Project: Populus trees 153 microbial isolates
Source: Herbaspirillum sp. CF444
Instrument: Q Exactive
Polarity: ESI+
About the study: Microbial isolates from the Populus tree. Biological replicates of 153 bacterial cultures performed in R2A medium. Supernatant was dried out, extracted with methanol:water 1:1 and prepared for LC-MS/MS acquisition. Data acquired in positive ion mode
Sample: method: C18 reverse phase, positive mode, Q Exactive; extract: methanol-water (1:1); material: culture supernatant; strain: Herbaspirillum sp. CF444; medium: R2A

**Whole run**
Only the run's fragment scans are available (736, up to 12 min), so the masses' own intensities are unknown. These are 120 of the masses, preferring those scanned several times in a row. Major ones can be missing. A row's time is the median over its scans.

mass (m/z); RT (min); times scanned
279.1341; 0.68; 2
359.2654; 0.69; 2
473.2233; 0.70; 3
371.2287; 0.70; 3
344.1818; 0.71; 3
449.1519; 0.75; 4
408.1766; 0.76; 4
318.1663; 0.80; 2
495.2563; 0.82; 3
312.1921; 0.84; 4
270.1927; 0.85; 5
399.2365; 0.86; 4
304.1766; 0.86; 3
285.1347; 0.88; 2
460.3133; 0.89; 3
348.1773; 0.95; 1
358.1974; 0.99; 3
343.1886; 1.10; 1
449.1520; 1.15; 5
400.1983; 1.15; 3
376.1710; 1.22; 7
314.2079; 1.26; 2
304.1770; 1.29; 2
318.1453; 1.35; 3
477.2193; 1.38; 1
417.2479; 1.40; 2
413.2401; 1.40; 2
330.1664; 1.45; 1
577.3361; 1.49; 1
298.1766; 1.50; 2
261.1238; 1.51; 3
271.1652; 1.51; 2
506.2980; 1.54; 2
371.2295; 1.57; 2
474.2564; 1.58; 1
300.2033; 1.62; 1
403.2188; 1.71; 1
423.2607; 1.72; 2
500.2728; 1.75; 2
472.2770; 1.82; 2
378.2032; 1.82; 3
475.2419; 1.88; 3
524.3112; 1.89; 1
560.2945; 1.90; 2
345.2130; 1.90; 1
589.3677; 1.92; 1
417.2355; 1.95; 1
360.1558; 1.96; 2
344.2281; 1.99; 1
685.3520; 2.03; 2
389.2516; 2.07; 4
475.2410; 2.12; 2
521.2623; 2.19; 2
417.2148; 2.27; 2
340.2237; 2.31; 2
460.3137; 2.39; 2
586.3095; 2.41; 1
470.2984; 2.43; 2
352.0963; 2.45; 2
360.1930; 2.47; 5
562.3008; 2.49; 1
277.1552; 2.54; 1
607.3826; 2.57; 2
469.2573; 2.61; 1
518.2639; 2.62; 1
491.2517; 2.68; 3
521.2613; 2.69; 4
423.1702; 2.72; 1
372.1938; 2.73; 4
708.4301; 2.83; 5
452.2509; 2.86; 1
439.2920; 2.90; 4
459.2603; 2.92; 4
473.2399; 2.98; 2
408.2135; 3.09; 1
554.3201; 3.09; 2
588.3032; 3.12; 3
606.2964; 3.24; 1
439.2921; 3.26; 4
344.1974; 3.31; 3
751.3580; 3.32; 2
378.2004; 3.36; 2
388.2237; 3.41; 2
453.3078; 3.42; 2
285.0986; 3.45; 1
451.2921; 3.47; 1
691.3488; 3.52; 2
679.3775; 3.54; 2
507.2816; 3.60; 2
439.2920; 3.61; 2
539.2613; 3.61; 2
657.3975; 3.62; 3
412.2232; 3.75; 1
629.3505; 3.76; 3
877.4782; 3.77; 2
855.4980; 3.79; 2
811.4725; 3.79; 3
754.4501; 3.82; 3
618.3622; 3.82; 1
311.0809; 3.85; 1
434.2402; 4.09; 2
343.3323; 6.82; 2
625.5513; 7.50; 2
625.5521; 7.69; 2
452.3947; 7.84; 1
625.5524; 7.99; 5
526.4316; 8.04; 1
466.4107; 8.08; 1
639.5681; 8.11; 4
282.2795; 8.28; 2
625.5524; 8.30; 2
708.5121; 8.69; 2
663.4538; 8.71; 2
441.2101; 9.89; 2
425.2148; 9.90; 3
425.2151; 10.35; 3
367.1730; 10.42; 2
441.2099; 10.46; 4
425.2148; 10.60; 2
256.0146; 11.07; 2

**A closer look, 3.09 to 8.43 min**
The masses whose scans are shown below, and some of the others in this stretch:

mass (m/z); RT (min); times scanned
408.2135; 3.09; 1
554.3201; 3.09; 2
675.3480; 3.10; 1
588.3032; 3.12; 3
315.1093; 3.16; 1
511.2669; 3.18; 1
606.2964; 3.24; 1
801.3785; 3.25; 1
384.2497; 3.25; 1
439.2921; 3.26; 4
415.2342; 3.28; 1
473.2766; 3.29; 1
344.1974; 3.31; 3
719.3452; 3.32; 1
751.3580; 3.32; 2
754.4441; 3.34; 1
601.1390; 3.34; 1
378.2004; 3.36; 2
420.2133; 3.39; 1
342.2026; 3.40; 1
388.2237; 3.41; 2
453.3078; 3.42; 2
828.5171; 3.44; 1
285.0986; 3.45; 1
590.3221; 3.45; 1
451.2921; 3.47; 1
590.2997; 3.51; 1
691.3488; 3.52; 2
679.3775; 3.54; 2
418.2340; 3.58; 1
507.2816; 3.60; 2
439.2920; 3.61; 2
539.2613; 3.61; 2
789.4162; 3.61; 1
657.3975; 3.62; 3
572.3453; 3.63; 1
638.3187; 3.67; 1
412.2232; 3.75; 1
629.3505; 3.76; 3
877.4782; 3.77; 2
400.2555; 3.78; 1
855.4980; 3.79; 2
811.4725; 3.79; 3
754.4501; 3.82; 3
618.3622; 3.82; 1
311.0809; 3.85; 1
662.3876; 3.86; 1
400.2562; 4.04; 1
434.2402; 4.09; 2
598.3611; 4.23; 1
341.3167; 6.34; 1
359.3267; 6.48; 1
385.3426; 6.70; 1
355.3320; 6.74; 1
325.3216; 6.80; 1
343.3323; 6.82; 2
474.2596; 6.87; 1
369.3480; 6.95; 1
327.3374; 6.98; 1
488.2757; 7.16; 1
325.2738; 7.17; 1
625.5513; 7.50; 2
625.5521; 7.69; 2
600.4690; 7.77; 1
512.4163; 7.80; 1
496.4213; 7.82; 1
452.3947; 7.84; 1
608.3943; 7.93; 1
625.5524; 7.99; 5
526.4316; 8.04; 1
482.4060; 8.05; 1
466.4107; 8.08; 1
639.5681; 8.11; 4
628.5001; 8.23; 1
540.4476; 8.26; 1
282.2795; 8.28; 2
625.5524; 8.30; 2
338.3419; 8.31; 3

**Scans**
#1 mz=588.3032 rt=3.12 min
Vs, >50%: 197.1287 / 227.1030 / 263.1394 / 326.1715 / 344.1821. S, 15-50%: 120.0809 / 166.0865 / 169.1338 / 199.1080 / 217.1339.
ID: C29H42N5O8+; most likely C29H41N5O8 as [M+H]+. No structure assigned. Estimated probability 1.00. Class: Polypeptides.
Peak assignments:
  344.1821 C15H26N3O6+
  326.1715 C15H24N3O5+
  263.1394 C14H19N2O3+
  227.1030 C10H15N2O4+
  217.1339 C13H17N2O+
  199.1080 C9H15N2O3+
  197.1287 C10H17N2O2+
  169.1338 C9H17N2O+
  166.0865 C9H12NO2+

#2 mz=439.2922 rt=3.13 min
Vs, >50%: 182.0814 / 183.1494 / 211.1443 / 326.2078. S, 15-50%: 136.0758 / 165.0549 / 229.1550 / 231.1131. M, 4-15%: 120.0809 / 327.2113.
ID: C22H39N4O5+; most likely C22H38N4O5 as [M+H]+. No structure assigned. Estimated probability 1.00.
Peak assignments:
  326.2078 C16H28N3O4+
  231.1131 C13H15N2O2+
  229.1550 C11H21N2O3+
  211.1443 C11H19N2O2+
  183.1494 C10H19N2O+
  182.0814 C9H12NO3+
  165.0549 C9H9O3+
  136.0758 C8H10NO+

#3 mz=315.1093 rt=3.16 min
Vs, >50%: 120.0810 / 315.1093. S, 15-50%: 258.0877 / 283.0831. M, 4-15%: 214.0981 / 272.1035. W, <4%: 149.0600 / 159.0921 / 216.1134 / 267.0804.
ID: C15H15N4O4+; most likely C15H14N4O4 as [M+H]+. No structure assigned. Estimated probability 0.88.
Peak assignments:
  315.1093 C15H15N4O4+ (precursor)
  283.0831 C14H11N4O3+ loss of CH4O
  272.1035 C14H14N3O3+ loss of HNCO
  258.0877 C13H12N3O3+ loss of C2H3NO
  216.1134 C12H14N3O+ loss of C3HNO3
  214.0981 C12H12N3O+
  159.0921 C10H11N2+
  149.0600 C9H9O2+

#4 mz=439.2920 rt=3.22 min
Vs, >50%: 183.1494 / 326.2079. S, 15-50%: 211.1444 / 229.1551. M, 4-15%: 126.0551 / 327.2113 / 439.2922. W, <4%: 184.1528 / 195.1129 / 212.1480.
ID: C22H39N4O5+; most likely C22H38N4O5 as [M+H]+. No structure assigned. Estimated probability 1.00. Class: Polypeptides.
Peak assignments:
  439.2922 C22H39N4O5+ (precursor)
  326.2079 C16H28N3O4+
  229.1551 C11H21N2O3+
  211.1444 C11H19N2O2+
  183.1494 C10H19N2O+
  126.0551 C6H8NO2+
Candidates for C22H38N4O5 [M+H]+, with the chance of each:
  CC(C)CC(N)C(=O)N1CCCC1C(=O)N1CCCC1C(=O)NC(CC(C)C)C(=O)O: 0.09
  CCC(C)C(N)C(=O)N1CCCC1C(=O)N1CCCC1C(=O)NC(CC(C)C)C(=O)O (in silico): 0.07
  CCC(C)C(NC(=O)C1CCCN1C(=O)C1CCCN1C(=O)C(N)CC(C)C)C(=O)O (in silico): 0.04
  CCC(C)C(N)C(=O)N1CCCC1C(=O)N1CCCC1C(=O)NC(C(=O)O)C(C)CC (in silico): 0.04
  not listed: 0.76

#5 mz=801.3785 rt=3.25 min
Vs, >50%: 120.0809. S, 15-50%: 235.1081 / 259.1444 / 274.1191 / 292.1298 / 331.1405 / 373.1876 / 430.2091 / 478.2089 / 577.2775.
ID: Not annotated.

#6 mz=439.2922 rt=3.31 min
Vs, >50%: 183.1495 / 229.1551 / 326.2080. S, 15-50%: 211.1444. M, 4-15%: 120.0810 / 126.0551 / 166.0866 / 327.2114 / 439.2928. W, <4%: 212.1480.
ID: C22H39N4O5+; most likely C22H38N4O5 as [M+H]+. No structure assigned. Estimated probability 1.00. Class: Polypeptides.
Peak assignments:
  439.2928 C22H39N4O5+ (precursor)
  326.2080 C16H28N3O4+
  229.1551 C11H21N2O3+
  211.1444 C11H19N2O2+
  183.1495 C10H19N2O+
  166.0866 C9H12NO2+
  126.0551 C6H8NO2+
Candidates for C22H38N4O5 [M+H]+, with the chance of each:
  CC(C)CC(N)C(=O)N1CCCC1C(=O)N1CCCC1C(=O)NC(CC(C)C)C(=O)O: 0.09
  CCC(C)C(N)C(=O)N1CCCC1C(=O)N1CCCC1C(=O)NC(CC(C)C)C(=O)O (in silico): 0.07
  CCC(C)C(NC(=O)C1CCCN1C(=O)C1CCCN1C(=O)C(N)CC(C)C)C(=O)O (in silico): 0.04
  CCC(C)C(N)C(=O)N1CCCC1C(=O)N1CCCC1C(=O)NC(C(=O)O)C(C)CC (in silico): 0.04
  not listed: 0.76

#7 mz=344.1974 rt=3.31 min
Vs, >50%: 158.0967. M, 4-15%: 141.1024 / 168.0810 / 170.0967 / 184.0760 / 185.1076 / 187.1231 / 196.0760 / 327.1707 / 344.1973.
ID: C19H26N3O3+; most likely C19H25N3O3 as [M+H]+. No structure assigned. Estimated probability 1.00.
Peak assignments:
  344.1973 C19H26N3O3+ (precursor)
  327.1707 C19H23N2O3+ loss of NH3
  196.0760 C13H10NO+
  187.1231 C12H15N2+
  185.1076 C12H13N2+
  184.0760 C12H10NO+
  170.0967 C12H12N+
  168.0810 C12H10N+
  158.0967 C11H12N+
  141.1024 C7H13N2O+
Candidates for C19H25N3O3 [M+H]+, with the chance of each:
  CCC(C)C(NC(=O)C1Cc2c([nH]c3ccccc23)C(C)N1)C(=O)O (in silico): 0.11
  CC(C)CC(NC(=O)C1Cc2c([nH]c3ccccc23)C(C)N1)C(=O)O (in silico): 0.03
  not listed: 0.86

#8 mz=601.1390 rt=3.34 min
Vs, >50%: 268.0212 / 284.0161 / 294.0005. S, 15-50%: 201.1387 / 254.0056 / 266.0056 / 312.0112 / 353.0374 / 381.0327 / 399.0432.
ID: Candidate ion formulas, none certain: C19H30N4O16P+ 0.36.

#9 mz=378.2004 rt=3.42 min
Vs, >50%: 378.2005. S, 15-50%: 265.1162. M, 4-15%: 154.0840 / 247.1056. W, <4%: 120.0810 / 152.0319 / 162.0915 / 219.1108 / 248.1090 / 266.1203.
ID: C17H29N3NaO5+; most likely C17H29N3O5 as [M+Na]+. No structure assigned. Estimated probability 0.98.
Peak assignments:
  378.2005 C17H29N3NaO5+ (precursor)
  265.1162 C11H18N2NaO4+
  247.1056 C11H16N2NaO3+
  219.1108 C10H16N2NaO2+
  154.0840 C6H13NNaO2+
Candidates for C17H29N3O5 [M+Na]+, with the chance of each:
  CC(C)CC(NC(=O)C(CC(C)C)NC(=O)C1CCC(=O)N1)C(=O)O (in silico): 0.05
  CCC(C)C(NC(=O)C1CCC(=O)N1)C(=O)NC(CC(C)C)C(=O)O (in silico): 0.04
  CCC(C)C(NC(=O)C(NC(=O)C1CCC(=O)N1)C(C)CC)C(=O)O (in silico): 0.03
  CCC(C)C(NC(=O)C(CC(C)C)NC(=O)C1CCC(=O)N1)C(=O)O (in silico): 0.03
  not listed: 0.85

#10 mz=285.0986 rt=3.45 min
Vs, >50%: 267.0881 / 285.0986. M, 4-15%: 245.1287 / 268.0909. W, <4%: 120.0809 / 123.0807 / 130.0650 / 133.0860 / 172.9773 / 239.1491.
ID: C14H13N4O3+; most likely C14H12N4O3 as [M+H]+. No structure assigned. Estimated probability 0.83.
Peak assignments:
  285.0986 C14H13N4O3+ (precursor)
  267.0881 C14H11N4O2+ loss of H2O

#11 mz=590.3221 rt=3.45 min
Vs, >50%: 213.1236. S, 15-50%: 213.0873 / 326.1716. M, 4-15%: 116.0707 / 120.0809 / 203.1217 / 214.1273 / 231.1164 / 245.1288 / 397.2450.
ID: Small ions: 116.0707 C5H10NO2+.

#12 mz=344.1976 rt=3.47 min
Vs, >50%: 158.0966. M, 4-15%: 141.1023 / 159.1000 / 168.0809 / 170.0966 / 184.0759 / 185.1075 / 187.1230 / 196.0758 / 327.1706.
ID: C19H26N3O3+; most likely C19H25N3O3 as [M+H]+. No structure assigned. Estimated probability 1.00. Class: Carboxylic acids and derivatives.
Peak assignments:
  327.1706 C19H23N2O3+ loss of NH3
  196.0758 C13H10NO+
  187.1230 C12H15N2+
  185.1075 C12H13N2+
  184.0759 C12H10NO+
  170.0966 C12H12N+
  168.0809 C12H10N+
  158.0966 C11H12N+
  141.1023 C7H13N2O+
Candidates for C19H25N3O3 [M+H]+, with the chance of each:
  CCC(C)C(NC(=O)C1Cc2c([nH]c3ccccc23)C(C)N1)C(=O)O (in silico): 0.11
  CC(C)CC(NC(=O)C1Cc2c([nH]c3ccccc23)C(C)N1)C(=O)O (in silico): 0.03
  not listed: 0.86

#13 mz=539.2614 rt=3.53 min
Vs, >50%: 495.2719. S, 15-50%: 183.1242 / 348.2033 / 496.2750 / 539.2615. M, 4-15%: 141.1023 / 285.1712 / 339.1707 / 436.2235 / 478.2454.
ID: C27H35N6O6+; most likely C27H34N6O6 as [M+H]+. No structure assigned. Estimated probability 0.95. Class: Carboxylic acids and derivatives.
Peak assignments:
  539.2615 C27H35N6O6+ (precursor)
  495.2719 C26H35N6O4+ loss of CO2
  478.2454 C26H32N5O4+ loss of CH3NO2
  436.2235 C25H30N3O4+
  348.2033 C17H26N5O3+
  339.1707 C20H23N2O3+
  285.1712 C16H21N4O+
  183.1242 C8H15N4O+
  141.1023 C7H13N2O+

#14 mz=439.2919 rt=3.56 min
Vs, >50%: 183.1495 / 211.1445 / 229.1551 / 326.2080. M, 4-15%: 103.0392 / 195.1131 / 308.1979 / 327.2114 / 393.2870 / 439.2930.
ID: C22H39N4O5+; most likely C22H38N4O5 as [M+H]+. No structure assigned. Estimated probability 0.99. Class: Polypeptides.
Peak assignments:
  439.2930 C22H39N4O5+ (precursor)
  393.2870 C21H37N4O3+ loss of CH2O2
  326.2080 C16H28N3O4+
  308.1979 C16H26N3O3+
  229.1551 C11H21N2O3+
  211.1445 C11H19N2O2+
  195.1131 C10H15N2O2+
  183.1495 C10H19N2O+
  103.0392 C4H7O3+
Candidates for C22H38N4O5 [M+H]+, with the chance of each:
  CC(C)CC(N)C(=O)N1CCCC1C(=O)N1CCCC1C(=O)NC(CC(C)C)C(=O)O: 0.09
  CCC(C)C(N)C(=O)N1CCCC1C(=O)N1CCCC1C(=O)NC(CC(C)C)C(=O)O (in silico): 0.07
  CCC(C)C(NC(=O)C1CCCN1C(=O)C1CCCN1C(=O)C(N)CC(C)C)C(=O)O (in silico): 0.04
  CCC(C)C(N)C(=O)N1CCCC1C(=O)N1CCCC1C(=O)NC(C(=O)O)C(C)CC (in silico): 0.04
  not listed: 0.76

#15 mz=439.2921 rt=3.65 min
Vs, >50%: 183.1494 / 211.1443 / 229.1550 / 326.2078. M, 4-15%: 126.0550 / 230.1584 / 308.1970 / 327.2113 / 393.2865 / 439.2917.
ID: C22H39N4O5+; most likely C22H38N4O5 as [M+H]+. No structure assigned. Estimated probability 0.99. Class: Polypeptides.
Peak assignments:
  439.2917 C22H39N4O5+ (precursor)
  393.2865 C21H37N4O3+ loss of CH2O2
  326.2078 C16H28N3O4+
  308.1970 C16H26N3O3+
  229.1550 C11H21N2O3+
  211.1443 C11H19N2O2+
  183.1494 C10H19N2O+
  126.0550 C6H8NO2+
Candidates for C22H38N4O5 [M+H]+, with the chance of each:
  CC(C)CC(N)C(=O)N1CCCC1C(=O)N1CCCC1C(=O)NC(CC(C)C)C(=O)O: 0.09
  CCC(C)C(N)C(=O)N1CCCC1C(=O)N1CCCC1C(=O)NC(CC(C)C)C(=O)O (in silico): 0.07
  CCC(C)C(NC(=O)C1CCCN1C(=O)C1CCCN1C(=O)C(N)CC(C)C)C(=O)O (in silico): 0.04
  CCC(C)C(N)C(=O)N1CCCC1C(=O)N1CCCC1C(=O)NC(C(=O)O)C(C)CC (in silico): 0.04
  not listed: 0.76

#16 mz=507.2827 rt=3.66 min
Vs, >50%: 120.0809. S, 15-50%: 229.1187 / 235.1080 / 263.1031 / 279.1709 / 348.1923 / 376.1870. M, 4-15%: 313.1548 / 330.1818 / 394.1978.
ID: C25H39N4O7+; most likely C25H38N4O7 as [M+H]+. No structure assigned. Estimated probability 1.00.
Peak assignments:
  394.1978 C19H28N3O6+
  376.1870 C19H26N3O5+
  348.1923 C18H26N3O4+
  330.1818 C18H24N3O3+
  313.1548 C18H21N2O3+
  279.1709 C15H23N2O3+
  263.1031 C13H15N2O4+
  235.1080 C12H15N2O3+
  229.1187 C10H17N2O4+

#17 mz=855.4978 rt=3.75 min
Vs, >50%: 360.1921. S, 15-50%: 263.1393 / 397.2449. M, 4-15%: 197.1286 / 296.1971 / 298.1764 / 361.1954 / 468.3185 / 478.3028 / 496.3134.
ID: [M+H]+ of C43H66N8O10; a weak lead is CC(C)C(NC(=O)C(NC(=O)C1CCCN1C(=O)C(N)C(C)O)C(C)C)C(=O)NC(C(=O)N1CCCC1C(=O)N1CCCC1C(=O)NC(Cc1ccccc1)C(=O)O)C(C)C or something close to it. Estimated probability 0.63. Class: Polypeptides.
Peak assignments:
  298.1764 C14H24N3O4+
  296.1971 C15H26N3O3+
  263.1393 C14H19N2O3+
  197.1286 C10H17N2O2+

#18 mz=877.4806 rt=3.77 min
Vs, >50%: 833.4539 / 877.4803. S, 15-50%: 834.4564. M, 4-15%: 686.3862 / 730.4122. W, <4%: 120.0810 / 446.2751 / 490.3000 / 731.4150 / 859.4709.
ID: Comes out with scan 17, and the two masses fit one molecule, C43H66N8O10, as [M+H]+ there and [M+Na]+ here. So this ion is probably C43H66N8NaO10+.
Peak assignments:
  877.4803 C43H66N8NaO10+ (precursor)
  859.4709 C43H64N8NaO9+ loss of H2O

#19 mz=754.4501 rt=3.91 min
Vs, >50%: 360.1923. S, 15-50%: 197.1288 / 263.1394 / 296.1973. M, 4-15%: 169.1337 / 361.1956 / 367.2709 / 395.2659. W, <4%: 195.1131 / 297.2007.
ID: The ion is C39H60N7O8+. Estimated probability 0.92.
Peak assignments:
  367.2709 C19H35N4O3+
  296.1973 C15H26N3O3+
  263.1394 C14H19N2O3+
  197.1288 C10H17N2O2+
  169.1337 C9H17N2O+

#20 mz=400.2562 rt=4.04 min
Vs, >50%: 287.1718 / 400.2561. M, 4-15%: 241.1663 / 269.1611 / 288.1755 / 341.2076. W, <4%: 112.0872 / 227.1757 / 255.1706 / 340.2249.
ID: C18H34N5O5+; most likely C18H33N5O5 as [M+H]+. No structure assigned. Estimated probability 0.97. Class: Carboxylic acids and derivatives.
Peak assignments:
  400.2561 C18H34N5O5+ (precursor)
  341.2076 C17H29N2O5+ loss of CH5N3
  287.1718 C12H23N4O4+
  269.1611 C12H21N4O3+
  241.1663 C11H21N4O2+
  227.1757 C12H23N2O2+
  112.0872 C5H10N3+

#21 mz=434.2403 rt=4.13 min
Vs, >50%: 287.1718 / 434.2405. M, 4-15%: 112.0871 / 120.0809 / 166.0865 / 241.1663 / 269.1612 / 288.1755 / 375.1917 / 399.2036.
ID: C21H32N5O5+; most likely C21H31N5O5 as [M+H]+. No structure assigned. Estimated probability 0.99. Class: Carboxylic acids and derivatives.
Peak assignments:
  434.2405 C21H32N5O5+ (precursor)
  399.2036 C21H27N4O4+ loss of H2O + NH3
  375.1917 C20H27N2O5+ loss of CH5N3
  287.1718 C12H23N4O4+
  269.1612 C12H21N4O3+
  241.1663 C11H21N4O2+
  166.0865 C9H12NO2+
  112.0871 C5H10N3+

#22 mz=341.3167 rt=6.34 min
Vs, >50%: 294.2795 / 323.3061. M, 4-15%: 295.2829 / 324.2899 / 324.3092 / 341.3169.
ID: C20H41N2O2+; most likely C20H40N2O2 as [M+H]+. No structure assigned. Estimated probability 0.95.
Peak assignments:
  341.3169 C20H41N2O2+ (precursor)
  324.2899 C20H38NO2+ loss of NH3
  323.3061 C20H39N2O+ loss of H2O
  294.2795 C19H36NO+ loss of CH5NO

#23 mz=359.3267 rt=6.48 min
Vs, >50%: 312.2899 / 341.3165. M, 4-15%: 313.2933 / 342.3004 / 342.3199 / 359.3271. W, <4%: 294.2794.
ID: C20H43N2O3+; most likely C20H42N2O3 as [M+H]+. No structure assigned. Estimated probability 0.92.
Peak assignments:
  359.3271 C20H43N2O3+ (precursor)
  342.3004 C20H40NO3+ loss of NH3
  341.3165 C20H41N2O2+ loss of H2O
  312.2899 C19H38NO2+ loss of CH5NO

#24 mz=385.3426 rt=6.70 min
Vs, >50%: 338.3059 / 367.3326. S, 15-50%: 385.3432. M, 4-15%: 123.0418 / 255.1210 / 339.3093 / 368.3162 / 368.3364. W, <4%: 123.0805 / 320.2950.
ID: C22H45N2O3+; most likely C22H44N2O3 as [M+H]+. No structure assigned. Estimated probability 0.84.
Peak assignments:
  385.3432 C22H45N2O3+ (precursor)
  368.3162 C22H42NO3+ loss of NH3
  367.3326 C22H43N2O2+ loss of H2O
  338.3059 C21H40NO2+ loss of CH5NO

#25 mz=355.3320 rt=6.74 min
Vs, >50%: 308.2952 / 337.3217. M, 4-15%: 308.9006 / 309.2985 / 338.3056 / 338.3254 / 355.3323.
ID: C21H43N2O2+; most likely C21H42N2O2 as [M+H]+. No structure assigned. Estimated probability 0.98.
Peak assignments:
  355.3323 C21H43N2O2+ (precursor)
  338.3056 C21H40NO2+ loss of NH3
  337.3217 C21H41N2O+ loss of H2O
  308.2952 C20H38NO+ loss of CH5NO

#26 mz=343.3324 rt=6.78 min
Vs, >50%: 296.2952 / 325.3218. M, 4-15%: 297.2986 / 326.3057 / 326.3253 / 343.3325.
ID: C20H43N2O2+; most likely C20H42N2O2 as [M+H]+. No structure assigned. Estimated probability 0.98.
Peak assignments:
  343.3325 C20H43N2O2+ (precursor)
  326.3057 C20H40NO2+ loss of NH3
  325.3218 C20H41N2O+ loss of H2O
  296.2952 C19H38NO+ loss of CH5NO

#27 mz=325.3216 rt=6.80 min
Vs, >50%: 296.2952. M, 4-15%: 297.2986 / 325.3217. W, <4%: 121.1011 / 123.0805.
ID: Appears at about the same time as scan 26, and together they fit one molecule, C20H42N2O2, as [M+H]+ there and [M+H-H2O]+ here. So this ion is probably C20H41N2O+.
Peak assignments:
  325.3217 C20H41N2O+ (precursor)
  296.2952 C19H38NO+ loss of CH3N

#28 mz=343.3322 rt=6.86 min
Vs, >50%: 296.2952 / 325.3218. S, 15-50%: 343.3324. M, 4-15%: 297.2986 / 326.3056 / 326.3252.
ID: C20H43N2O2+; most likely C20H42N2O2 as [M+H]+. No structure assigned. Estimated probability 0.98.
Peak assignments:
  343.3324 C20H43N2O2+ (precursor)
  326.3056 C20H40NO2+ loss of NH3
  325.3218 C20H41N2O+ loss of H2O
  296.2952 C19H38NO+ loss of CH5NO

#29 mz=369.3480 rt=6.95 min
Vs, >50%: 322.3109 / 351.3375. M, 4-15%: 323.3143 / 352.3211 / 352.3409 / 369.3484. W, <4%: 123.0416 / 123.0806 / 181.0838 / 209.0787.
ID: C22H45N2O2+; most likely C22H44N2O2 as [M+H]+. No structure assigned. Estimated probability 0.95.
Peak assignments:
  369.3484 C22H45N2O2+ (precursor)
  352.3211 C22H42NO2+ loss of NH3
  351.3375 C22H43N2O+ loss of H2O
  322.3109 C21H40NO+ loss of CH5NO

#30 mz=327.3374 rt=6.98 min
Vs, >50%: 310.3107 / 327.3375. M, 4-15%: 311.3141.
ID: C20H43N2O+; most likely C20H42N2O as [M+H]+. No structure assigned. Estimated probability 0.99. Class: Fatty Acyls.
Peak assignments:
  327.3375 C20H43N2O+ (precursor)
  310.3107 C20H40NO+ loss of NH3

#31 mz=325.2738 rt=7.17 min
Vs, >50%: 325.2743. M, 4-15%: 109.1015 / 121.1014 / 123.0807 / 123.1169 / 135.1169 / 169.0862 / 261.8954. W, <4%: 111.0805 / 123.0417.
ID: The ion is C20H37O3+. Estimated probability 0.98.
Peak assignments:
  325.2743 C20H37O3+ (precursor)
  169.0862 C9H13O3+
  135.1169 C10H15+
  123.1169 C9H15+
  123.0807 C8H11O+
  121.1014 C9H13+
  111.0805 C7H11O+
  109.1015 C8H13+

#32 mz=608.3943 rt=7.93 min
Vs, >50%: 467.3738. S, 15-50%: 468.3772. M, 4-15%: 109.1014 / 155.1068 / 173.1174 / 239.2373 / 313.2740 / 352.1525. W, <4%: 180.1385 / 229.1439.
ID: The ion is C30H59NO9P+. Estimated probability 1.00. Class: Glycerophospholipids.
Peak assignments:
  467.3738 C28H51O5+
  352.1525 C14H27NO7P+
  313.2740 C19H37O3+
  239.2373 C16H31O+
  173.1174 C9H17O3+
  155.1068 C9H15O2+
  109.1014 C8H13+

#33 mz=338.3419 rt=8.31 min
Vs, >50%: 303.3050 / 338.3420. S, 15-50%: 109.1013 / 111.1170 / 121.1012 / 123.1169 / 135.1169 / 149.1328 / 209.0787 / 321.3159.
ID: Tentative: FA 22:1 amide (C22H43NO, [M+H]+).
Peak assignments:
  338.3420 C22H44NO+ (precursor)
  321.3159 C22H41O+ loss of NH3
  303.3050 C22H39+ loss of H2O + NH3
  149.1328 C11H17+
  135.1169 C10H15+
  123.1169 C9H15+
  121.1012 C9H13+
  111.1170 C8H15+
  109.1013 C8H13+

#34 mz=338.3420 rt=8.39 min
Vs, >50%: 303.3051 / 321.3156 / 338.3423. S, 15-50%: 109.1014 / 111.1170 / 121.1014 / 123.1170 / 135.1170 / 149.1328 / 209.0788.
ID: C22H43NO, [M+H]+: FA 22:1 amide or an isomer (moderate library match).
Peak assignments:
  338.3423 C22H44NO+ (precursor)
  321.3156 C22H41O+ loss of NH3
  303.3051 C22H39+ loss of H2O + NH3
  149.1328 C11H17+
  135.1170 C10H15+
  123.1170 C9H15+
  121.1014 C9H13+
  111.1170 C8H15+
  109.1014 C8H13+

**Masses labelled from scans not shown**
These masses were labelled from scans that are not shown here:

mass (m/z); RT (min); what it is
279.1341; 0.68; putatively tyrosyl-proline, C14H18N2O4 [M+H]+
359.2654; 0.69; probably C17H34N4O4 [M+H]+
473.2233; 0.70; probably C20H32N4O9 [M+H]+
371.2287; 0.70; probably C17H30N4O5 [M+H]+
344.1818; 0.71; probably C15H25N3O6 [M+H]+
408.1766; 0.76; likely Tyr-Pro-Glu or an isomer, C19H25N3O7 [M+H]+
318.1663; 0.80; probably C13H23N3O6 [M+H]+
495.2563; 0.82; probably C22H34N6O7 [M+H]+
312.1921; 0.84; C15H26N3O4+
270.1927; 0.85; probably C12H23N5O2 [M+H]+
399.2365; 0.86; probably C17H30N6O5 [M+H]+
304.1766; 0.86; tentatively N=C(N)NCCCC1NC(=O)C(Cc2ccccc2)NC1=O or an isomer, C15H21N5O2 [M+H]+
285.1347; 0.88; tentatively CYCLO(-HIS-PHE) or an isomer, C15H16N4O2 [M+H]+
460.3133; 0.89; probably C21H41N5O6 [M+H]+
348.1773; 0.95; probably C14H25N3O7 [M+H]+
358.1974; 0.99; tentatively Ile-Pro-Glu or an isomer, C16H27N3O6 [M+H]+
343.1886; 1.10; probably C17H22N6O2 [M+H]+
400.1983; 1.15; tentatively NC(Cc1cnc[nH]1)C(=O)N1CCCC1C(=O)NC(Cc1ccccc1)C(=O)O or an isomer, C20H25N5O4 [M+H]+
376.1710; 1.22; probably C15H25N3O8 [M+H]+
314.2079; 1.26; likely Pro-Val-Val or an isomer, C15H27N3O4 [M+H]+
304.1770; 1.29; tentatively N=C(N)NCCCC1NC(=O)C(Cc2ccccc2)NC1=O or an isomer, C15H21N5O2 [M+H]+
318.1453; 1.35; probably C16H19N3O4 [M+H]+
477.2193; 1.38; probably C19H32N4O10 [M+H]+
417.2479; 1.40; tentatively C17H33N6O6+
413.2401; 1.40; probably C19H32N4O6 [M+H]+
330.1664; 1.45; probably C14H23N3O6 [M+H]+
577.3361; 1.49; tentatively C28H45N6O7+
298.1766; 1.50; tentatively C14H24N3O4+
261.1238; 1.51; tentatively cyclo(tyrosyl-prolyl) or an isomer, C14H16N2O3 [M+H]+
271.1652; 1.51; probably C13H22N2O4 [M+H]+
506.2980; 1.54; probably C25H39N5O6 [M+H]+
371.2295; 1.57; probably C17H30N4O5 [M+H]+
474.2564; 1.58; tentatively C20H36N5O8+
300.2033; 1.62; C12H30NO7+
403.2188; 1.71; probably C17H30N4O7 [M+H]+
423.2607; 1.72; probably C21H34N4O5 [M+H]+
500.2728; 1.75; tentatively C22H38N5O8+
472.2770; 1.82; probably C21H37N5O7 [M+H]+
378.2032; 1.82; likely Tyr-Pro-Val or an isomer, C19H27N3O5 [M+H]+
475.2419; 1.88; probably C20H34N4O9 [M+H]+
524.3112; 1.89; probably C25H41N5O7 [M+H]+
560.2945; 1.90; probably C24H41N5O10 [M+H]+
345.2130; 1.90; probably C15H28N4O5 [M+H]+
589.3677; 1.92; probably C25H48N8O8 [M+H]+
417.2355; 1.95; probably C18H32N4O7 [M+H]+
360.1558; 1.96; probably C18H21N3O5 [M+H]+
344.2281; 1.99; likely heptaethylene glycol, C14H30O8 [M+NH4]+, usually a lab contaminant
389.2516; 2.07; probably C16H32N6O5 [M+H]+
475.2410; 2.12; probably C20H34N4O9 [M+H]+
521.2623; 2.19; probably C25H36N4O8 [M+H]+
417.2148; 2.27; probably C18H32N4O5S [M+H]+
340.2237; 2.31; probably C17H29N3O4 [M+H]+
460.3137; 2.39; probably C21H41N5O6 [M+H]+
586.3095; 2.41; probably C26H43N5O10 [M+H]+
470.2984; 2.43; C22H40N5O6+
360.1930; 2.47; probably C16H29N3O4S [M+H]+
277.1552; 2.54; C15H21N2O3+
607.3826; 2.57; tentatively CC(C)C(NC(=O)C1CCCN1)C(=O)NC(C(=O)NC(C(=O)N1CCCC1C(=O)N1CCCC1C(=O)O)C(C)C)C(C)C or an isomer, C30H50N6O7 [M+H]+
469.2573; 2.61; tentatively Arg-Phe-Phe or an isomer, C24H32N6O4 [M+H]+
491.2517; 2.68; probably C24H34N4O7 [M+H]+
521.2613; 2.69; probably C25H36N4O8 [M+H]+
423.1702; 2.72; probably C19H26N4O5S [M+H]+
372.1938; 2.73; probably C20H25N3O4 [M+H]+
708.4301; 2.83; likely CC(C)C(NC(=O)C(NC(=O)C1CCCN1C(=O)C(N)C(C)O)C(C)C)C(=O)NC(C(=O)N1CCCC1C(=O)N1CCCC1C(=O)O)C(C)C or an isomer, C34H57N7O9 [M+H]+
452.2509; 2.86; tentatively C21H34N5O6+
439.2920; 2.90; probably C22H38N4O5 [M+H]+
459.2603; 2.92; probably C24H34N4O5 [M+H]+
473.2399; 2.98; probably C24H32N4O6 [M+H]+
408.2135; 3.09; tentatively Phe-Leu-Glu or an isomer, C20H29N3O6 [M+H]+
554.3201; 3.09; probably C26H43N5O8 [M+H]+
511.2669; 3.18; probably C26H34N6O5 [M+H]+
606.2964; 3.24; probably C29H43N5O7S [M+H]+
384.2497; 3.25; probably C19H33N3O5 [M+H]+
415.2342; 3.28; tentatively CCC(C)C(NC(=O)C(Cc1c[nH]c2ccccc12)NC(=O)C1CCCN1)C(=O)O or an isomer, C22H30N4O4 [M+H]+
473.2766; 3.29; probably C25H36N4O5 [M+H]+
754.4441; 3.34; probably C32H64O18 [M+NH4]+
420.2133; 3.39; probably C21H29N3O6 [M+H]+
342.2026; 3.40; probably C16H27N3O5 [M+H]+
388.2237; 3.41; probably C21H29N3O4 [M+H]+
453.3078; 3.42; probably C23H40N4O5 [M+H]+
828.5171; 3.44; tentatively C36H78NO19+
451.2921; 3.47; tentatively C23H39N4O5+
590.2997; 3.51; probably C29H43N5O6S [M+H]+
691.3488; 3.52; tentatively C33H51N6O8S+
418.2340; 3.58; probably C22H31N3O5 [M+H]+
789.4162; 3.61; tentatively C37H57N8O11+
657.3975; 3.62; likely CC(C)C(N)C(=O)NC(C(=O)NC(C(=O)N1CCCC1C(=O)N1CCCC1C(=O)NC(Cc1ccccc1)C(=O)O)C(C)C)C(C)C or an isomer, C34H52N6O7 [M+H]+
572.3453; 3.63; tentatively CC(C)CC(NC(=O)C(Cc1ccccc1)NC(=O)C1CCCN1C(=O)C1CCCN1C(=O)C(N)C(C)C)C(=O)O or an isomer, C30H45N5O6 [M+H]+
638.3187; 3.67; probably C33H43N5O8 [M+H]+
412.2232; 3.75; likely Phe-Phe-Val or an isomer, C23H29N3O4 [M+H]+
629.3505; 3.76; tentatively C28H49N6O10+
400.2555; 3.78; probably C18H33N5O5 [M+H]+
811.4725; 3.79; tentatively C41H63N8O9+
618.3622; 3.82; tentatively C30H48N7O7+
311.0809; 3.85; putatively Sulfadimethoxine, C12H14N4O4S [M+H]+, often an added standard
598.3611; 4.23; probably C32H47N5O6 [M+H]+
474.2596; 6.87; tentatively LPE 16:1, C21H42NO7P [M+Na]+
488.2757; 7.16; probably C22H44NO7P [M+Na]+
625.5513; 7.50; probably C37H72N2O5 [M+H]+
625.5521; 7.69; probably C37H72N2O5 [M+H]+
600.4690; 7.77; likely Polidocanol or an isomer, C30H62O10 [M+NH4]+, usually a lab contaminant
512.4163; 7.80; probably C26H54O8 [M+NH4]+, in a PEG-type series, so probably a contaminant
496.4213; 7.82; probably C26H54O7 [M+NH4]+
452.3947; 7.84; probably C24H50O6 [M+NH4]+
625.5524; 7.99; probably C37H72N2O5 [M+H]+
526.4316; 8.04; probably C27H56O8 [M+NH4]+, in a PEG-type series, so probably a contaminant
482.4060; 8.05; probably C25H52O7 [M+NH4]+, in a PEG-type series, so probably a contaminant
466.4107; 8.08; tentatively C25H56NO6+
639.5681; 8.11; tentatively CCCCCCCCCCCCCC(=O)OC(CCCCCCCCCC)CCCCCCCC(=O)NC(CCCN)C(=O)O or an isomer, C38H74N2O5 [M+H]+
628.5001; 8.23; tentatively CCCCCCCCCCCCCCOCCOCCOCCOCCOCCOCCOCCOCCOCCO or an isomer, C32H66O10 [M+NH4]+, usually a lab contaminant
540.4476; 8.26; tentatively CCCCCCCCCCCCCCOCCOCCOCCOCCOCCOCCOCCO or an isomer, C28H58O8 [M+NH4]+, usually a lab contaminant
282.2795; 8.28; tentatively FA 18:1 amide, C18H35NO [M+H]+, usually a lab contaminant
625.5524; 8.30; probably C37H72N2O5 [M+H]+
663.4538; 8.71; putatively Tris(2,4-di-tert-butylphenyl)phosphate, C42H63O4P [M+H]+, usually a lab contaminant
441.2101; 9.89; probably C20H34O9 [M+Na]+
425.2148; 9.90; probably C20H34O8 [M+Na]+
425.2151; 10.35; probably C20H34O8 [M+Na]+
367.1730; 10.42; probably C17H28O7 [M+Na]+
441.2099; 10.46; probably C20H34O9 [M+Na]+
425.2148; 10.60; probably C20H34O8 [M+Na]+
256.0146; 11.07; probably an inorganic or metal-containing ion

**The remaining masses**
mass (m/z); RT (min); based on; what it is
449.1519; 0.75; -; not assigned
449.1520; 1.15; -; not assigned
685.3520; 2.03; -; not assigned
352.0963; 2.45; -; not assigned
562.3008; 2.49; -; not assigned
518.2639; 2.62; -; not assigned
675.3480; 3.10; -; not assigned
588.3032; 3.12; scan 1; probably C29H41N5O8 [M+H]+
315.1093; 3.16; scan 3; probably C15H14N4O4 [M+H]+
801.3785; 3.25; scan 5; not assigned
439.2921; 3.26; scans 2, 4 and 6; probably C22H38N4O5 [M+H]+
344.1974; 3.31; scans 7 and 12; probably C19H25N3O3 [M+H]+
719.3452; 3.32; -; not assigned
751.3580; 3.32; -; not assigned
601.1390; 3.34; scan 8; not assigned
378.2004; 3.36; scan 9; probably C17H29N3O5 [M+Na]+
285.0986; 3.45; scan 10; probably C14H12N4O3 [M+H]+
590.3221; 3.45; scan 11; not assigned
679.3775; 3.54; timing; probably [M+Na]+ of the molecule that gives 657.3975 (C34H52N6O7)
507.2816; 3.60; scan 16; probably C25H38N4O7 [M+H]+
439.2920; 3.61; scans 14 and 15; probably C22H38N4O5 [M+H]+
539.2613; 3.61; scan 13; probably C27H34N6O6 [M+H]+
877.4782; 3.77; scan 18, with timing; probably [M+Na]+ of the molecule that gives 855.4980 (C43H66N8O10)
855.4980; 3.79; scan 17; tentatively CC(C)C(NC(=O)C(NC(=O)C1CCCN1C(=O)C(N)C(C)O)C(C)C)C(=O)NC(C(=O)N1CCCC1C(=O)N1CCCC1C(=O)NC(Cc1ccccc1)C(=O)O)C(C)C or an isomer, C43H66N8O10 [M+H]+
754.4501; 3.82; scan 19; C39H60N7O8+
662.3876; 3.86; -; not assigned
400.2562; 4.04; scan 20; probably C18H33N5O5 [M+H]+
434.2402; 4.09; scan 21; probably C21H31N5O5 [M+H]+
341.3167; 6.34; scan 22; probably C20H40N2O2 [M+H]+
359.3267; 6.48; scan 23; probably C20H42N2O3 [M+H]+
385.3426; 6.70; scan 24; probably C22H44N2O3 [M+H]+
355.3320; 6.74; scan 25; probably C21H42N2O2 [M+H]+
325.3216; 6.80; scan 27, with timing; probably [M+H-H2O]+ of the molecule that gives 343.3323 (C20H42N2O2)
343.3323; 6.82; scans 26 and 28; probably C20H42N2O2 [M+H]+
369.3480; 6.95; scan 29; probably C22H44N2O2 [M+H]+
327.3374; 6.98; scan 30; probably C20H42N2O [M+H]+
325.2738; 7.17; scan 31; C20H37O3+
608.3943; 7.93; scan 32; C30H59NO9P+
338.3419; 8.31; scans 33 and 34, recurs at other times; tentatively FA 22:1 amide or an isomer, C22H43NO [M+H]+, usually a lab contaminant (perhaps background, or a peak's tail)
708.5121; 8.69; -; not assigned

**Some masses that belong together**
- At 3.62 min, 2 masses probably come from one molecule, likely CC(C)C(N)C(=O)NC(C(=O)NC(C(=O)N1CCCC1C(=O)N1CCCC1C(=O)NC(Cc1ccccc1)C(=O)O)C(C)C)C(C)C or an isomer (C34H52N6O7): 657.3975 [M+H]+ and 679.3775 [M+Na]+.
- At 3.79 min, 2 masses probably come from one molecule, tentatively CC(C)C(NC(=O)C(NC(=O)C1CCCN1C(=O)C(N)C(C)O)C(C)C)C(=O)NC(C(=O)N1CCCC1C(=O)N1CCCC1C(=O)NC(Cc1ccccc1)C(=O)O)C(C)C or an isomer (C43H66N8O10): 855.4980 [M+H]+ and 877.4782 [M+Na]+.
- At 6.82 min, 2 masses probably come from one molecule, C20H42N2O2: 343.3323 [M+H]+ and 325.3216 [M+H-H2O]+.